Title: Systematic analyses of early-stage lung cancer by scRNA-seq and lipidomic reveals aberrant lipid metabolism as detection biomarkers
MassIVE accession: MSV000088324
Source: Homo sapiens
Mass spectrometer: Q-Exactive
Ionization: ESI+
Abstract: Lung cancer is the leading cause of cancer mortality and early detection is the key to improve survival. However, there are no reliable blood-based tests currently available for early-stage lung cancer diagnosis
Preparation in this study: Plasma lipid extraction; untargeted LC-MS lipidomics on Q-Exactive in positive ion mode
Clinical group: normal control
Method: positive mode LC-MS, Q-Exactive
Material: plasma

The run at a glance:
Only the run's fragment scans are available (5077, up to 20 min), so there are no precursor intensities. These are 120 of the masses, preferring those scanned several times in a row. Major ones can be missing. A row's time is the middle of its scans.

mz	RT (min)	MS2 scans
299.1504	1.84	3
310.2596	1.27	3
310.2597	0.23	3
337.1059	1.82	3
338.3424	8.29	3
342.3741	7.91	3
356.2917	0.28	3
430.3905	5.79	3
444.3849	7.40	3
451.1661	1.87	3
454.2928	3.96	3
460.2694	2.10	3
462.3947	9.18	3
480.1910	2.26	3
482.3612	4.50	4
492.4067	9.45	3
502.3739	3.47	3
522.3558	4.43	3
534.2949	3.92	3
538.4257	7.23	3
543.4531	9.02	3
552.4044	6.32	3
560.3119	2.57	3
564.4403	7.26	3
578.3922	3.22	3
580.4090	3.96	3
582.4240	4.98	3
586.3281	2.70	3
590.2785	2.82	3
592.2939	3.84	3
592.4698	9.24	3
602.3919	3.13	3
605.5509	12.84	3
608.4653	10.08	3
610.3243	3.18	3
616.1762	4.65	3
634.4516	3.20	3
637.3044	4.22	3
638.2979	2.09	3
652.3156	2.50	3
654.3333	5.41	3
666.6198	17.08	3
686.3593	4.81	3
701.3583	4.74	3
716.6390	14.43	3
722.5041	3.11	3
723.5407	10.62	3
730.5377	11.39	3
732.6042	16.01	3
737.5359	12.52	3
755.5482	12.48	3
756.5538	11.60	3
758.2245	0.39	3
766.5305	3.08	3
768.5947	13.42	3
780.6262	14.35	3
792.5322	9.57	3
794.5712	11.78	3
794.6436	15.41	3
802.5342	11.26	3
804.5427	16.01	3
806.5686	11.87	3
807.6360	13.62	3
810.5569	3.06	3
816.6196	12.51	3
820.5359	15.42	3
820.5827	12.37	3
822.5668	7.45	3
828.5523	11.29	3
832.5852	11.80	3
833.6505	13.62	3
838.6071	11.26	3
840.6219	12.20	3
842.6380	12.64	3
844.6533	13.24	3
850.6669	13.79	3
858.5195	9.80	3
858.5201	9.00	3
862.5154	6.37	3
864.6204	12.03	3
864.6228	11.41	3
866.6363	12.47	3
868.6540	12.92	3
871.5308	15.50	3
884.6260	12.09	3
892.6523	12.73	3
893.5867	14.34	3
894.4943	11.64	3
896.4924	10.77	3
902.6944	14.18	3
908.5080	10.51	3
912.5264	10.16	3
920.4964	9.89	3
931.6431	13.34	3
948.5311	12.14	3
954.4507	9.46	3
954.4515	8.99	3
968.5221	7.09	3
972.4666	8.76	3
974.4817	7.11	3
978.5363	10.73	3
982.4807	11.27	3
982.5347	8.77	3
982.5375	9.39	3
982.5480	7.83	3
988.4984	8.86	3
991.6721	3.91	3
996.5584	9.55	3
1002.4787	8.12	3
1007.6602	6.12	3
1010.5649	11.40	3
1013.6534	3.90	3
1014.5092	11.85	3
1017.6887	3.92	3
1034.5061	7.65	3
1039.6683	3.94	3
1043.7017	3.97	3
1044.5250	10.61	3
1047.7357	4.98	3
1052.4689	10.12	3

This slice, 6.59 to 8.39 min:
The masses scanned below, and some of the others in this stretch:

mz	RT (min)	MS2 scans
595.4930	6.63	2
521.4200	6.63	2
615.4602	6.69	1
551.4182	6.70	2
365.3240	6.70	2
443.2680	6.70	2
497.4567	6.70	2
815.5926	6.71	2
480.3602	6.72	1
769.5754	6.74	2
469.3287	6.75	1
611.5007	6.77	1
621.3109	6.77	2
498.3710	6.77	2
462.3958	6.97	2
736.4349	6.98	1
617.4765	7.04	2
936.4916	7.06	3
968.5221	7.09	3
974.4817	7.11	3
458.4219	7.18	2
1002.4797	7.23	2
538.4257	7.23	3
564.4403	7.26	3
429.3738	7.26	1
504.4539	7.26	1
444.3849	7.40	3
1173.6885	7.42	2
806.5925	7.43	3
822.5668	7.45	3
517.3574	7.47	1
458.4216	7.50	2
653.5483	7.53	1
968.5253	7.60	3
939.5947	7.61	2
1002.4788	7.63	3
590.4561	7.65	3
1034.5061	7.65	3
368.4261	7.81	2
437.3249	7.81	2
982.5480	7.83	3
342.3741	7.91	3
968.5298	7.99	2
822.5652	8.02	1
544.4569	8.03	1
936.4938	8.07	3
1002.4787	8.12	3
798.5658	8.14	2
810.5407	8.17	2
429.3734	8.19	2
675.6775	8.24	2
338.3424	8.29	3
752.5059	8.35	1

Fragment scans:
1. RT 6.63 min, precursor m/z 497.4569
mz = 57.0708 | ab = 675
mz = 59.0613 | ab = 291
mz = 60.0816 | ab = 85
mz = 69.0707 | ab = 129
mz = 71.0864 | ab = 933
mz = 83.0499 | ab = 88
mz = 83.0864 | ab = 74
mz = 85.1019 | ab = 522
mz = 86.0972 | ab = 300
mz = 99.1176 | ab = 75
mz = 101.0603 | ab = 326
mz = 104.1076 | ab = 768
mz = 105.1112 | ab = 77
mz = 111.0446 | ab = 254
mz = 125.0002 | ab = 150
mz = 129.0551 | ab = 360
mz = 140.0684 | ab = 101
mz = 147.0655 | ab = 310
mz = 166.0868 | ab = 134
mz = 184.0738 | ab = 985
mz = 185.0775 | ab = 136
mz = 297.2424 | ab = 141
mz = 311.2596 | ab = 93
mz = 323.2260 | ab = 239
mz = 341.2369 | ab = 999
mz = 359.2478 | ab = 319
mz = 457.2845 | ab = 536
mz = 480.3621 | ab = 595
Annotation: Small ions: 104.1076 C5H14NO+, 99.1176 C7H15+, 86.0972 C5H12N+, 85.1019 C6H13+, 83.0864 C6H11+, 71.0864 C5H11+, 69.0707 C5H9+, 60.0816 C3H10N+, 59.0613 C2H7N2+, 57.0708 C4H9+. Formula: undetermined. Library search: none.

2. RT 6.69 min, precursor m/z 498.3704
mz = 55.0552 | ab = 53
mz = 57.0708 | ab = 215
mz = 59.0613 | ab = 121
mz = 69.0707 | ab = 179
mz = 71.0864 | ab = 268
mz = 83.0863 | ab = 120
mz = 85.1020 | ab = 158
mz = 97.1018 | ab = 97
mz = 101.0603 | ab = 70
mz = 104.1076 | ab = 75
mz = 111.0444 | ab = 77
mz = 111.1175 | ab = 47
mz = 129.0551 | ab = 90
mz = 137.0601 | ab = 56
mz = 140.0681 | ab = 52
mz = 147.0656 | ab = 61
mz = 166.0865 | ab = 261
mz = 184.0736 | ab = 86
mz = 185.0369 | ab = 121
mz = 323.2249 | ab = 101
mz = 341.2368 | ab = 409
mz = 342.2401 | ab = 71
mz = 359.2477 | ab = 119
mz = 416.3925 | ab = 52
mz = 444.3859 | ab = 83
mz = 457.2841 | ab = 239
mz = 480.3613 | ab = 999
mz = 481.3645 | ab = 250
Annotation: Losses from the precursor: H2O to 480.3613. Candidate ion formulas, none certain: C30H48N3O3+, score 0.53. The first would be C30H47N3O3 as [M+H]+. Assuming C30H48N3O3+: fragments: 480.3613 C30H46N3O2+, 166.0865 C9H12NO2+, 137.0601 C8H9O2+, 129.0551 C6H9O3+, 111.1175 C8H15+, 111.0444 C6H7O2+, 104.1076 C5H14NO+, 101.0603 C5H9O2+, 97.1018 C7H13+, 85.1020 C6H13+, 83.0863 C6H11+, 71.0864 C5H11+, 69.0707 C5H9+, 59.0613 C2H7N2+, 57.0708 C4H9+, 55.0552 C4H7+. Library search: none.

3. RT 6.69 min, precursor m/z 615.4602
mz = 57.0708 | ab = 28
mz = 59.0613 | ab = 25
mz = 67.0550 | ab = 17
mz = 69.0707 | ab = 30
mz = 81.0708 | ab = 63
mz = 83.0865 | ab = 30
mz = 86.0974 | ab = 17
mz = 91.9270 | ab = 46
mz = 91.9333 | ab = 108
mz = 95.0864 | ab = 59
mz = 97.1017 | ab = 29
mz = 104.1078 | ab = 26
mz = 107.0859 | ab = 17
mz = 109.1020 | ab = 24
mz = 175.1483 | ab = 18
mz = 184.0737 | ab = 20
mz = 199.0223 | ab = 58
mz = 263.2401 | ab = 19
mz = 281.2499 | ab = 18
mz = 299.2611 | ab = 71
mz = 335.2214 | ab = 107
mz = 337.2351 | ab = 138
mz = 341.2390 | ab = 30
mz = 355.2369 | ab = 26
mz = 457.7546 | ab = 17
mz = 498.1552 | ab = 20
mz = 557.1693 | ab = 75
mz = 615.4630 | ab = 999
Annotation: Small ions: 109.1020 C8H13+, 107.0859 C8H11+, 104.1078 C5H14NO+, 97.1017 C7H13+, 95.0864 C7H11+, 86.0974 C5H12N+, 83.0865 C6H11+, 81.0708 C6H9+, 69.0707 C5H9+, 67.0550 C5H7+, 59.0613 C2H7N2+, 57.0708 C4H9+. Formula: undetermined. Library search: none.

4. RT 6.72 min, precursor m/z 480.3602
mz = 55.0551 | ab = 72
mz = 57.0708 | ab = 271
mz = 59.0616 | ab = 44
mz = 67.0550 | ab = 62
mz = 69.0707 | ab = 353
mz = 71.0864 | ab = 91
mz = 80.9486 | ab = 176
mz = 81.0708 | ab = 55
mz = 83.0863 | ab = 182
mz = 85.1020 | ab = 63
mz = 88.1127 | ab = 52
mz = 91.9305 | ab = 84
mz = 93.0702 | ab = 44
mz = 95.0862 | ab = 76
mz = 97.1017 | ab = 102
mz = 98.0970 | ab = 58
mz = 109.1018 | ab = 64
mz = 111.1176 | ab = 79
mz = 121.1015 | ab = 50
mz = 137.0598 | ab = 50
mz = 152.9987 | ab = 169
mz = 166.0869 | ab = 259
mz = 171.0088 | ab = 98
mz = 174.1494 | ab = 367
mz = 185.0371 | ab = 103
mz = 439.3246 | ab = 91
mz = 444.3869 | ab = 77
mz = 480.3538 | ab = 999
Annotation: Losses from the precursor: HCl to 444.3869. Small ions: 121.1015 C9H13+, 111.1176 C8H15+, 109.1018 C8H13+, 98.0970 C6H12N+, 97.1017 C7H13+, 95.0862 C7H11+, 93.0702 C7H9+, 88.1127 C5H14N+, 85.1020 C6H13+, 83.0863 C6H11+, 81.0708 C6H9+, 71.0864 C5H11+, 69.0707 C5H9+, 67.0550 C5H7+, 59.0616 C2H7N2+, 57.0708 C4H9+, 55.0551 C4H7+. Formula: undetermined. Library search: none.

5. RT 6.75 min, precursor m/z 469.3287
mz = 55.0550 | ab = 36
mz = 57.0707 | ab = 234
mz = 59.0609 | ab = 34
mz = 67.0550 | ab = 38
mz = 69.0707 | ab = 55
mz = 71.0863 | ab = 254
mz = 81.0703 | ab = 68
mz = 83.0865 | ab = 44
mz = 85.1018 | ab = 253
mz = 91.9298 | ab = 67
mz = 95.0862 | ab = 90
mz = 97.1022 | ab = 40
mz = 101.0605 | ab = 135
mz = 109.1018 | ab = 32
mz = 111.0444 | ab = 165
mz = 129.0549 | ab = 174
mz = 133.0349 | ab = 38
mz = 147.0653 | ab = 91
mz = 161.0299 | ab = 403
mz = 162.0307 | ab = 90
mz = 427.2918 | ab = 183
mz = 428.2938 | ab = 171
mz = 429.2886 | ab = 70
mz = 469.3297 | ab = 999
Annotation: Best ion formula, uncertain: C28H46NaO4+. Another ion of the same compound would help confirm this.
Fragment ions: m/z 469.3297 precursor | m/z 428.2938 C25H41NaO4+• | m/z 147.0653 C6H11O4+ | m/z 129.0549 C6H9O3+ | m/z 111.0444 C6H7O2+ | m/z 109.1018 C8H13+ | m/z 101.0605 C5H9O2+ | m/z 97.1022 C7H13+ | m/z 95.0862 C7H11+ | m/z 85.1018 C6H13+ | m/z 83.0865 C6H11+ | m/z 81.0703 C6H9+ | m/z 71.0863 C5H11+ | m/z 69.0707 C5H9+ | m/z 67.0550 C5H7+ | m/z 57.0707 C4H9+ | m/z 55.0550 C4H7+

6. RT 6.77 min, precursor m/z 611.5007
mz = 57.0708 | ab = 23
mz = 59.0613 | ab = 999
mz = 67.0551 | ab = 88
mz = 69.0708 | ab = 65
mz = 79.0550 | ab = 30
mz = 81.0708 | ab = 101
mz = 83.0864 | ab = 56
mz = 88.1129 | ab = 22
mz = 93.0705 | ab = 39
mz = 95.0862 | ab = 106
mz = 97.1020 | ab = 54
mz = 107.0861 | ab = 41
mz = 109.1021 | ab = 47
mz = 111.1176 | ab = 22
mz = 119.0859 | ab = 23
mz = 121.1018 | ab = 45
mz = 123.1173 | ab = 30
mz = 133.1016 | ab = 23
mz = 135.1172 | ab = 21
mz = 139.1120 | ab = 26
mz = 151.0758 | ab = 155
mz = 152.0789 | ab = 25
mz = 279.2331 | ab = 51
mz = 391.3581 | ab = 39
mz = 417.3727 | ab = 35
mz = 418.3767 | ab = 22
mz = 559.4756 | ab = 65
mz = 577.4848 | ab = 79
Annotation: Small ions: 97.1020 C7H13+, 95.0862 C7H11+, 83.0864 C6H11+, 81.0708 C6H9+, 69.0708 C5H9+, 67.0551 C5H7+, 59.0613 C2H7N2+. Formula: undetermined. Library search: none.

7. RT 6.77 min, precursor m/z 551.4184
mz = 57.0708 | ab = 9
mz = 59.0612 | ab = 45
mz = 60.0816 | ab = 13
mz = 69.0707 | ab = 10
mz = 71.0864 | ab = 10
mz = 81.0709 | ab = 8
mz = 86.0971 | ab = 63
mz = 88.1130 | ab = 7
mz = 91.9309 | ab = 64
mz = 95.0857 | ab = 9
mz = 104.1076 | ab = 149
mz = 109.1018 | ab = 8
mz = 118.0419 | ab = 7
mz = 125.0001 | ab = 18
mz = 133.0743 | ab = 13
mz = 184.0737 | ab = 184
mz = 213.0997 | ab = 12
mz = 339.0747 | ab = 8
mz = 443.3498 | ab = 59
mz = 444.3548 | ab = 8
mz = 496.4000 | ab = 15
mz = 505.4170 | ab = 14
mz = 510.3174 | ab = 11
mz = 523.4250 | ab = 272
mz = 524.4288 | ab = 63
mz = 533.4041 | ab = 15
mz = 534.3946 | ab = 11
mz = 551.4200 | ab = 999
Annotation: Best ion formula, uncertain: C28H60N2O6P+.
Ranked candidates for C28H59N2O6P [M+H]+: CCCCCCCCCCCCCCCCCC(=O)NCC(COP(=O)([O-])OCC[N+](C)(C)C)OCC 16% | none of these 84%
Fragment ions: m/z 551.4200 precursor | m/z 523.4250 C27H60N2O5P+ (loss of CO) | m/z 505.4170 C27H58N2O4P+ (loss of CH2O2) | m/z 213.0997 C6H18N2O4P+ | m/z 125.0001 C2H6O4P+ | m/z 104.1076 C5H14NO+ | m/z 86.0971 C5H12N+ | m/z 60.0816 C3H10N+ | m/z 59.0612 C2H7N2+

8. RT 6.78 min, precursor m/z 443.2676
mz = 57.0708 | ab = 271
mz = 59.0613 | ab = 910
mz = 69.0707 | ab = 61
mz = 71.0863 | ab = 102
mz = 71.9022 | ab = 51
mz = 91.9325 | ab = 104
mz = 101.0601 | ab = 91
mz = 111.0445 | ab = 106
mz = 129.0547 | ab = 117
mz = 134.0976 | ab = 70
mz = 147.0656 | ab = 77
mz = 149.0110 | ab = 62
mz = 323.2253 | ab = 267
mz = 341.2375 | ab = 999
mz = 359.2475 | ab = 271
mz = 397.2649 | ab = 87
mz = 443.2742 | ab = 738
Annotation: Small ions: 134.0976 C9H12N+, 71.0863 C5H11+, 69.0707 C5H9+, 59.0613 C2H7N2+, 57.0708 C4H9+. Candidate ion formulas, none certain: C22H40N2O5P+, score 0.11. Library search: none.

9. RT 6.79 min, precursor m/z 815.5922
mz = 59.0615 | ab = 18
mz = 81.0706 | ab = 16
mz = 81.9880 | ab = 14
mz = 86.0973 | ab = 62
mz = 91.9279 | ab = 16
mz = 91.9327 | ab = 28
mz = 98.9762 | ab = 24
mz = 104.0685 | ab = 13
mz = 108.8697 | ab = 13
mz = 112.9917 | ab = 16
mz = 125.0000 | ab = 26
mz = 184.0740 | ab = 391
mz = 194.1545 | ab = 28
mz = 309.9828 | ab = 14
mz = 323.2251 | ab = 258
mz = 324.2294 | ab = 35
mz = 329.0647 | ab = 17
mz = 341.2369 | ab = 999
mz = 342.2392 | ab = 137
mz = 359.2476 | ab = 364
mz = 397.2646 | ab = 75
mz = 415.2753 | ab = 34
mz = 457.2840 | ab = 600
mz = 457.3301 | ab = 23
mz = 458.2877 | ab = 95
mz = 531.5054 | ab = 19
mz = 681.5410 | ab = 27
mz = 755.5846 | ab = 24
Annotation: Best ion formula, uncertain: C44H84N2O9P+. Another ion of the same compound would help confirm this.
Fragment ions: m/z 86.0973 C5H12N+

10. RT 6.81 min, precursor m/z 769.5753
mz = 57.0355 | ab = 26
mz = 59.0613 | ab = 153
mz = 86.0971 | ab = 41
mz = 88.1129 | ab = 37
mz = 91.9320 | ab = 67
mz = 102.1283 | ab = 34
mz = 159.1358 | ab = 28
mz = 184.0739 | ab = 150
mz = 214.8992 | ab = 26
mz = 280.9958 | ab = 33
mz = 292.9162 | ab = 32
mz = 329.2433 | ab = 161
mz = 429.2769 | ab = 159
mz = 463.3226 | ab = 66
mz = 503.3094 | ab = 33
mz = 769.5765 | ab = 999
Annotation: Small ions: 102.1283 C6H16N+, 88.1129 C5H14N+, 86.0971 C5H12N+, 59.0613 C2H7N2+. Formula: undetermined. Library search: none.

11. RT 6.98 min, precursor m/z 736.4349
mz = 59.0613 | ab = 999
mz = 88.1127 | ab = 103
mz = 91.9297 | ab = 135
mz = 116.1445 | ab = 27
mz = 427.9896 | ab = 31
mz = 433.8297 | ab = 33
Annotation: Small ions: 88.1127 C5H14N+, 59.0613 C2H7N2+. Formula: undetermined. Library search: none.

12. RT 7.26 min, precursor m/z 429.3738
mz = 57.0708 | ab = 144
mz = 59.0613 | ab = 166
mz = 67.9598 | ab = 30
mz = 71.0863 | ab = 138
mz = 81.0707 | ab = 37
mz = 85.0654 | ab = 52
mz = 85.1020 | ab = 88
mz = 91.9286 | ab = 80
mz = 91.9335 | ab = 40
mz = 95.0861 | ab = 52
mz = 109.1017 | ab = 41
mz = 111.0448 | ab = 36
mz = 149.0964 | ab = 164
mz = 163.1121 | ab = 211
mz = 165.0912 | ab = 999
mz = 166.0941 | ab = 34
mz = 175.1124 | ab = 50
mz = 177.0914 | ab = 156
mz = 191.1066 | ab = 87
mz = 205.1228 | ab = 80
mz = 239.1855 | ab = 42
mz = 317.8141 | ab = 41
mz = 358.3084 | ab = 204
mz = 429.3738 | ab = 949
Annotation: Likely formula C29H48O2 ([M+H]+, ion C29H49O2+).
Fragment ions: m/z 429.3738 precursor | m/z 205.1228 C13H17O2+ | m/z 191.1066 C12H15O2+ | m/z 177.0914 C11H13O2+ | m/z 175.1124 C12H15O+ | m/z 165.0912 C10H13O2+ | m/z 163.1121 C11H15O+ | m/z 149.0964 C10H13O+ | m/z 109.1017 C8H13+ | m/z 95.0861 C7H11+ | m/z 85.1020 C6H13+ | m/z 85.0654 C5H9O+ | m/z 71.0863 C5H11+ | m/z 57.0708 C4H9+

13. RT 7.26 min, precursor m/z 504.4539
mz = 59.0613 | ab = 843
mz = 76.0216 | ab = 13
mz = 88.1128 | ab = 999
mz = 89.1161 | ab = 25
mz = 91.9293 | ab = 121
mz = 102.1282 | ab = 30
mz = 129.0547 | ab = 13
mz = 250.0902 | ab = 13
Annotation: Small ions: 88.1128 C5H14N+, 59.0613 C2H7N2+. Candidate ion formulas, none certain: C31H58N3O2+, score 0.15. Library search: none.

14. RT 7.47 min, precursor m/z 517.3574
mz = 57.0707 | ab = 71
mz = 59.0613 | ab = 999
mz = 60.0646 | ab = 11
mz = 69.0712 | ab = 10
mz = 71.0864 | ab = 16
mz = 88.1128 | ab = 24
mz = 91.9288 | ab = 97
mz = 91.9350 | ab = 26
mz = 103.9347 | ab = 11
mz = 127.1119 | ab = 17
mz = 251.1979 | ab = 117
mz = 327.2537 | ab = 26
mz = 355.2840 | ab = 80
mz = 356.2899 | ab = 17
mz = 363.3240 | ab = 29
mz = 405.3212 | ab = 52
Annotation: Small ions: 59.0613 C2H7N2+, 57.0707 C4H9+. Formula: undetermined. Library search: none.

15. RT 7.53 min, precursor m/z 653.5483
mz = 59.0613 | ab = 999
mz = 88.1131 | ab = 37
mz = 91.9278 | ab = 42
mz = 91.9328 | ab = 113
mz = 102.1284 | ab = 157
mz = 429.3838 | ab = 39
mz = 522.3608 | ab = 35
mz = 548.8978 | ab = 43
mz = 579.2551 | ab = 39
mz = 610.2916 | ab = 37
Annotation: Small ions: 102.1284 C6H16N+, 59.0613 C2H7N2+. Formula: undetermined. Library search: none.

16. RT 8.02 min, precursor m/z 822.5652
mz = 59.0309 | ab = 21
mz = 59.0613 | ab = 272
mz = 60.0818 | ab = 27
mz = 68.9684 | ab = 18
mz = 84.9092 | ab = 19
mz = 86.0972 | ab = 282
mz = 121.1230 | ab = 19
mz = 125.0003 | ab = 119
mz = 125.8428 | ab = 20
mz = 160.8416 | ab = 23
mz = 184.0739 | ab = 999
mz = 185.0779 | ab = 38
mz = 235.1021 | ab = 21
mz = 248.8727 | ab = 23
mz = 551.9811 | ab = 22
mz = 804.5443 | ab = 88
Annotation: Likely formula C46H80NO9P ([M+H]+, ion C46H81NO9P+).
Fragment ions: m/z 125.0003 C2H6O4P+ | m/z 86.0972 C5H12N+

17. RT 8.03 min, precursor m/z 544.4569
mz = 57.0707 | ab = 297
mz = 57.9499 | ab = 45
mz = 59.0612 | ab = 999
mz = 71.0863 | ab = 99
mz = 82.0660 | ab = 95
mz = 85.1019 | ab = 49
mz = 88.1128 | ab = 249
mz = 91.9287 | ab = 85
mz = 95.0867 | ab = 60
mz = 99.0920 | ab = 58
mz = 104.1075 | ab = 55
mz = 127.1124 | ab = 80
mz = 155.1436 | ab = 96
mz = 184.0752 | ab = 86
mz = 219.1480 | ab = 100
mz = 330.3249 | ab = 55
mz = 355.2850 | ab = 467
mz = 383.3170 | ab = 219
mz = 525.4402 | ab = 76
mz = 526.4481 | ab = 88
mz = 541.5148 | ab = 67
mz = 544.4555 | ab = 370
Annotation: Composition C31H62NO6+; not identified further. Class: Glycerolipids.
Fragment ions: m/z 544.4555 precursor | m/z 526.4481 C31H60NO5+ (loss of H2O) | m/z 383.3170 C23H43O4+ | m/z 355.2850 C21H39O4+ | m/z 155.1436 C10H19O+ | m/z 127.1124 C8H15O+ | m/z 95.0867 C7H11+ | m/z 85.1019 C6H13+ | m/z 71.0863 C5H11+ | m/z 57.0707 C4H9+

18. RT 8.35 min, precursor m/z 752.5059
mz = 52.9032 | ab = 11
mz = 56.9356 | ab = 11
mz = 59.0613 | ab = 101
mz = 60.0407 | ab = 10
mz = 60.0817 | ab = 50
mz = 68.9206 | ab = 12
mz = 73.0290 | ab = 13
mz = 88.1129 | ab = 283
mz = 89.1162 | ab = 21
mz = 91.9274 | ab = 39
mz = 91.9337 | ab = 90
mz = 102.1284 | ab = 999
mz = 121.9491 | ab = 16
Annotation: Small ions: 102.1284 C6H16N+, 88.1129 C5H14N+, 60.0817 C3H10N+, 59.0613 C2H7N2+. Formula: undetermined. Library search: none.

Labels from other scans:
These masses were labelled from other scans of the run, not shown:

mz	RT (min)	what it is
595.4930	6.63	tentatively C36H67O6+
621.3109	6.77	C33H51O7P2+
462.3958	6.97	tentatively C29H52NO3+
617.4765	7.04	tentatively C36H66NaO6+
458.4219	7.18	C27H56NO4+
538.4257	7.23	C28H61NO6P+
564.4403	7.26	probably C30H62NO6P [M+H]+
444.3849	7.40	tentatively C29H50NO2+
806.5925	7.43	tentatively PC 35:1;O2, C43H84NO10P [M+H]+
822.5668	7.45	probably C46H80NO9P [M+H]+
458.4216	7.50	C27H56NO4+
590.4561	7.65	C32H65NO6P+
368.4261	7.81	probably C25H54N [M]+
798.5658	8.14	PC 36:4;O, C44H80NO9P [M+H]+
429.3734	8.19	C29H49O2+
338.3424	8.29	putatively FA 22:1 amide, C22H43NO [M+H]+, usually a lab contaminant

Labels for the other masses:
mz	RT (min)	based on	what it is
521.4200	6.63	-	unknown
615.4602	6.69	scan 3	unknown
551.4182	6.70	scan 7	tentatively C28H60N2O6P+
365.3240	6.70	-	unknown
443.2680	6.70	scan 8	unknown
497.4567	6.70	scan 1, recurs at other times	unknown (perhaps background, or a peak's tail)
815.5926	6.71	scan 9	tentatively C44H84N2O9P+
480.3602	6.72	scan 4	unknown
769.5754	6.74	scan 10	unknown
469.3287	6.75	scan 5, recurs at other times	tentatively C28H46NaO4+ (perhaps background, or a peak's tail)
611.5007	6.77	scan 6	unknown
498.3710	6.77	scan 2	unknown
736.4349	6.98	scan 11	unknown
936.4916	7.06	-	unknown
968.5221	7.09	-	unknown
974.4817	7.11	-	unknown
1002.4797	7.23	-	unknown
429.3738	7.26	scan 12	probably C29H48O2 [M+H]+
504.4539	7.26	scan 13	unknown
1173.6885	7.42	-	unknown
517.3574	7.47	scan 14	unknown
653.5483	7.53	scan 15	unknown
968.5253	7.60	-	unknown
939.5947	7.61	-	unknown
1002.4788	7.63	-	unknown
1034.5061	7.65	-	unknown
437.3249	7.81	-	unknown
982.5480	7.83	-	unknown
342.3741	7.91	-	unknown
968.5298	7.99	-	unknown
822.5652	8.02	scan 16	probably C46H80NO9P [M+H]+
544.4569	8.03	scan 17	C31H62NO6+
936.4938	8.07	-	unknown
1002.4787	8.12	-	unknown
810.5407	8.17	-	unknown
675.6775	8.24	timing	probably [2M+H]+ of the molecule that gives 338.3424 (putatively FA 22:1 amide), usually a lab contaminant
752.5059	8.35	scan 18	unknown

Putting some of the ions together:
- At 8.29 min, 2 masses probably come from one molecule, putatively FA 22:1 amide (C22H43NO), usually a lab contaminant: 338.3424 [M+H]+ and 675.6775 [2M+H]+.